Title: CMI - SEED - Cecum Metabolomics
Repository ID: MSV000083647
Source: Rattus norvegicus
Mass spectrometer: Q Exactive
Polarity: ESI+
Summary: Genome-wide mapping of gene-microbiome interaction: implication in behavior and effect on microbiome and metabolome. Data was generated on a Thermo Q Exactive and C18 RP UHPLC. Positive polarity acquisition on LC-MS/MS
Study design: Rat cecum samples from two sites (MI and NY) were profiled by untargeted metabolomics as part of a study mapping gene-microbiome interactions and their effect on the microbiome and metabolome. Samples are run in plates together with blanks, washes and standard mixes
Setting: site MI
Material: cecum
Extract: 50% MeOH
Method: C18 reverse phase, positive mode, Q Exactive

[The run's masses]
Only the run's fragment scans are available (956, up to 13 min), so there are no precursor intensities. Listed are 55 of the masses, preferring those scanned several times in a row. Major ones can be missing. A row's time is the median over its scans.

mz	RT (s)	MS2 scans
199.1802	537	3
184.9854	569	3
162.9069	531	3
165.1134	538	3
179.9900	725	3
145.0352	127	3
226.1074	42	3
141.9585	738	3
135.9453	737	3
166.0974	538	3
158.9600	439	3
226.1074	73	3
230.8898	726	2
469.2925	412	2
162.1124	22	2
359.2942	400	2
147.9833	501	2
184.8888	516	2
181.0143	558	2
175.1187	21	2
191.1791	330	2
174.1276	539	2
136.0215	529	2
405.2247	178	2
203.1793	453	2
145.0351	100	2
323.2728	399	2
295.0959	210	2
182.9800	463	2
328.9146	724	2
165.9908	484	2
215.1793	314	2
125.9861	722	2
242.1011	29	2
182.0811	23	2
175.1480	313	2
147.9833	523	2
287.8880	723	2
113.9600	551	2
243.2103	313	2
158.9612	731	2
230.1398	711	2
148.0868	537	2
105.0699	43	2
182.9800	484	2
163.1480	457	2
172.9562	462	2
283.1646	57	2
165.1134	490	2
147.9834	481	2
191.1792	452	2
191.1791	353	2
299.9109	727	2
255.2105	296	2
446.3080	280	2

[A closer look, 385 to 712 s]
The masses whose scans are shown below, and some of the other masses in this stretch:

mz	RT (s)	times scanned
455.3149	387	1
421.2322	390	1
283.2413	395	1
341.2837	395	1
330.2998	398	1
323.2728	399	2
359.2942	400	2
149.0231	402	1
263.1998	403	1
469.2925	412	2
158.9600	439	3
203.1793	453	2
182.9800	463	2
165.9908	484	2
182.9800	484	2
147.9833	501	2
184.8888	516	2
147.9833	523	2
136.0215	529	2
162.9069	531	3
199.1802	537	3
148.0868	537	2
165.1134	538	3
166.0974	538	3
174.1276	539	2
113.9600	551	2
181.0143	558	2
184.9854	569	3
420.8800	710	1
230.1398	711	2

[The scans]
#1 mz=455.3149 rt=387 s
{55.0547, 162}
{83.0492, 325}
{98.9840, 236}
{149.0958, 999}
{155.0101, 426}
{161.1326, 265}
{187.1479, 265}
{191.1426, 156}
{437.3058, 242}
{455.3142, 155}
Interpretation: Tentative composition C29H43O4+. Confidence 0.86.
Chance of each structure for C29H42O4 [M+H]+:
  CC1(C)CCC2(C(=O)O)CCC3C(=CC(=O)C4C3(C)CCC3C(C)(C)C(=O)CCC34C)C2C1, p=0.11
  CC1C(=O)CCC2(C)C3=CC(=O)C4C5CC(C)(C)CCC5(C(=O)O)CCC4(C)C3(C)CCC12, p=0.04
  not listed, p=0.85
Peaks:
  m/z 55.0547 C4H7+
  m/z 83.0492 C5H7O+
  m/z 149.0958 C10H13O+
  m/z 161.1326 C12H17+
  m/z 187.1479 C14H19+
  m/z 191.1426 C13H19O+
  m/z 437.3058 C29H41O3+ (loss of H2O)
  m/z 455.3142 C29H43O4+ precursor

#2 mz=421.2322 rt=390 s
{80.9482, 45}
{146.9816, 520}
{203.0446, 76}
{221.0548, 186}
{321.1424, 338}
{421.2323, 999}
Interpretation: C18H39NaO7P+; most likely C18H39O7P as [M+Na]+. No structure assigned. Confidence 1.00. Class: Organic phosphoric acids and derivatives.
Chance of each structure for C18H39O7P [M+Na]+:
  Tri(butoxyethyl)phosphate, CCCCOCCOP(=O)(OCCOCCCC)OCCOCCCC, p=0.17
  not listed, p=0.83
Peaks:
  m/z 146.9816 C2H5NaO4P+
  m/z 203.0446 C6H13NaO4P+
  m/z 221.0548 C6H15NaO5P+
  m/z 321.1424 C12H27NaO6P+
  m/z 421.2323 C18H39NaO7P+ precursor

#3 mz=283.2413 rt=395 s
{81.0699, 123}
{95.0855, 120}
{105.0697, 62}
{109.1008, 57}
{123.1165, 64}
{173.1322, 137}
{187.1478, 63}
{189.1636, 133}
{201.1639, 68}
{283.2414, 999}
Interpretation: Composition C21H31+; not identified further. Confidence 0.99.
Peaks:
  m/z 81.0699 C6H9+
  m/z 95.0855 C7H11+
  m/z 105.0697 C8H9+
  m/z 109.1008 C8H13+
  m/z 123.1165 C9H15+
  m/z 173.1322 C13H17+
  m/z 187.1478 C14H19+ (loss of C7H12)
  m/z 189.1636 C14H21+ (loss of C7H10)
  m/z 201.1639 C15H21+ (loss of C6H10)
  m/z 283.2414 C21H31+ precursor

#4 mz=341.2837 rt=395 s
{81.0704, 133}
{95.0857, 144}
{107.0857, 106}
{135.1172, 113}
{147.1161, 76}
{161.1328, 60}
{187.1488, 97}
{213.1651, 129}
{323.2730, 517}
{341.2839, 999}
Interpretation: Composition C24H37O+; not identified further. Confidence 1.00. Class: Steroids and steroid derivatives.
Peaks:
  m/z 81.0704 C6H9+
  m/z 95.0857 C7H11+
  m/z 107.0857 C8H11+
  m/z 135.1172 C10H15+
  m/z 147.1161 C11H15+
  m/z 161.1328 C12H17+
  m/z 187.1488 C14H19+
  m/z 323.2730 C24H35+ (loss of H2O)
  m/z 341.2839 C24H37O+ precursor

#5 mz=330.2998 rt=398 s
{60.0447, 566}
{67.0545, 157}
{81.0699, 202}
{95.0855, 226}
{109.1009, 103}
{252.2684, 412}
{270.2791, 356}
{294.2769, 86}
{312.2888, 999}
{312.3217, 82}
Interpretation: C19H40NO3+; most likely C19H39NO3 as [M+H]+. No structure assigned. Confidence 0.99. Class: Sphingolipids.
Peaks:
  m/z 60.0447 C2H6NO+
  m/z 67.0545 C5H7+
  m/z 81.0699 C6H9+
  m/z 95.0855 C7H11+
  m/z 109.1009 C8H13+
  m/z 252.2684 C17H34N+ (loss of C2H6O3)
  m/z 270.2791 C17H36NO+ (loss of C2H4O2)
  m/z 312.2888 C19H38NO2+ (loss of H2O)

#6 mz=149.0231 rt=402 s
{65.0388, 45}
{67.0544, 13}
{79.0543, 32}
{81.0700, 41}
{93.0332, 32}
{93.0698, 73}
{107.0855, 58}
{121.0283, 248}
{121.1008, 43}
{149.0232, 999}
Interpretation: Composition C8H5O3+; not identified further. Confidence 1.00.
Peaks:
  m/z 65.0388 C5H5+ (loss of C3O3)
  m/z 93.0332 C6H5O+ (loss of C2O2)
  m/z 121.0283 C7H5O2+ (loss of CO)
  m/z 149.0232 C8H5O3+ precursor

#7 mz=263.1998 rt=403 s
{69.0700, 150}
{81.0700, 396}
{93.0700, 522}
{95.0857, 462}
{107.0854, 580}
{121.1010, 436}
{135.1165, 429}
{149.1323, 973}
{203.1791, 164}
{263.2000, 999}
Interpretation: Composition C17H27O2+; not identified further. Confidence 1.00.
Peaks:
  m/z 69.0700 C5H9+
  m/z 81.0700 C6H9+
  m/z 93.0700 C7H9+
  m/z 95.0857 C7H11+
  m/z 107.0854 C8H11+
  m/z 121.1010 C9H13+
  m/z 135.1165 C10H15+
  m/z 149.1323 C11H17+
  m/z 203.1791 C15H23+ (loss of C2H4O2)
  m/z 263.2000 C17H27O2+ precursor

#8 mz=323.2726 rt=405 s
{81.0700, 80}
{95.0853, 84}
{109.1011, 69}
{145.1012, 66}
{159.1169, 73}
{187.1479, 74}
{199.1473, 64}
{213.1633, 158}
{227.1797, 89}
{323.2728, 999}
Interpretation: Composition C24H35+; not identified further. Confidence 0.94.
Peaks:
  m/z 81.0700 C6H9+
  m/z 95.0853 C7H11+
  m/z 109.1011 C8H13+
  m/z 145.1012 C11H13+
  m/z 159.1169 C12H15+
  m/z 187.1479 C14H19+
  m/z 199.1473 C15H19+
  m/z 213.1633 C16H21+
  m/z 227.1797 C17H23+ (loss of C7H12)
  m/z 323.2728 C24H35+ precursor

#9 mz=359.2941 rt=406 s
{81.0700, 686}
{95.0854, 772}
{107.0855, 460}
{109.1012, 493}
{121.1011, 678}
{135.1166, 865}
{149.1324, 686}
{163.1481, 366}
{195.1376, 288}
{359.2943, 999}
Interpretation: Lithocholic acid, C24H40O3, [M+H-H2O]+, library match (level 2). SMILES C12CCC3CC(O)CCC3(C)C1CCC1(C)C(C(C)CCC(=O)O)CCC21. Compound class: Lipids and lipid-like molecules / Steroids and steroid derivatives.
Peaks:
  m/z 81.0700 C6H9+
  m/z 95.0854 C7H11+
  m/z 107.0855 C8H11+
  m/z 109.1012 C8H13+
  m/z 121.1011 C9H13+
  m/z 135.1166 C10H15+
  m/z 149.1324 C11H17+
  m/z 163.1481 C12H19+
  m/z 195.1376 C12H19O2+
  m/z 359.2943 C24H39O2+ precursor

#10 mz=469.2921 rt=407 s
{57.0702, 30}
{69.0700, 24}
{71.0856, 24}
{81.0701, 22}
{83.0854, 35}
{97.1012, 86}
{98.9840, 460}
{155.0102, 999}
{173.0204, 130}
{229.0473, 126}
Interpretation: [M+H]+ of LPG O-16:1, C22H45O8P. Confidence 0.92.
Peaks:
  m/z 97.1012 C7H13+
  m/z 98.9840 H4O4P+
  m/z 155.0102 C3H8O5P+
  m/z 173.0204 C3H10O6P+
  m/z 229.0473 C6H14O7P+

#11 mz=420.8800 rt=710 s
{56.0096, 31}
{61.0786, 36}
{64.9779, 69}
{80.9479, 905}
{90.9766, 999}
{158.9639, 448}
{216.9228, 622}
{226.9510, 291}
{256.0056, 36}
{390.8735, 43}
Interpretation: Reads as inorganic or metal-containing ion. Confidence 0.80.

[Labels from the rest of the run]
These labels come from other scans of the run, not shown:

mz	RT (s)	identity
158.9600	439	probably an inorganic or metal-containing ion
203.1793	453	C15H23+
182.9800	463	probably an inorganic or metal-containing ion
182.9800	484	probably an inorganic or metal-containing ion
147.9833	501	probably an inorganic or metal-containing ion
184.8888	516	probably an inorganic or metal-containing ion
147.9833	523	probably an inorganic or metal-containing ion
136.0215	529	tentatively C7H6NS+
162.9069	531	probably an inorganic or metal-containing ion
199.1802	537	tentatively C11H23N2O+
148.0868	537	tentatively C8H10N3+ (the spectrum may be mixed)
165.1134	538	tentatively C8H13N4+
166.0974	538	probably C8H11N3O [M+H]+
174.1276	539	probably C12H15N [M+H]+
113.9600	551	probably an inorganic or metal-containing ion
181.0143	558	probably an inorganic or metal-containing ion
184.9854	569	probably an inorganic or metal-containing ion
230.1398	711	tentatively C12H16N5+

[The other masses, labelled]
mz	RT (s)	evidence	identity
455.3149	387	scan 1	tentatively C29H43O4+
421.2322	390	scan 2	probably C18H39O7P [M+Na]+
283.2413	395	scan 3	C21H31+
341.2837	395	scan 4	C24H37O+
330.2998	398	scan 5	probably C19H39NO3 [M+H]+
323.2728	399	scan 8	C24H35+
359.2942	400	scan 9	putatively Lithocholic acid, C24H40O3 [M+H-H2O]+
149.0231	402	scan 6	C8H5O3+
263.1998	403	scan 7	C17H27O2+
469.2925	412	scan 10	LPG O-16:1, C22H45O8P [M+H]+
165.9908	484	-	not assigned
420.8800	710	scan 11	probably an inorganic or metal-containing ion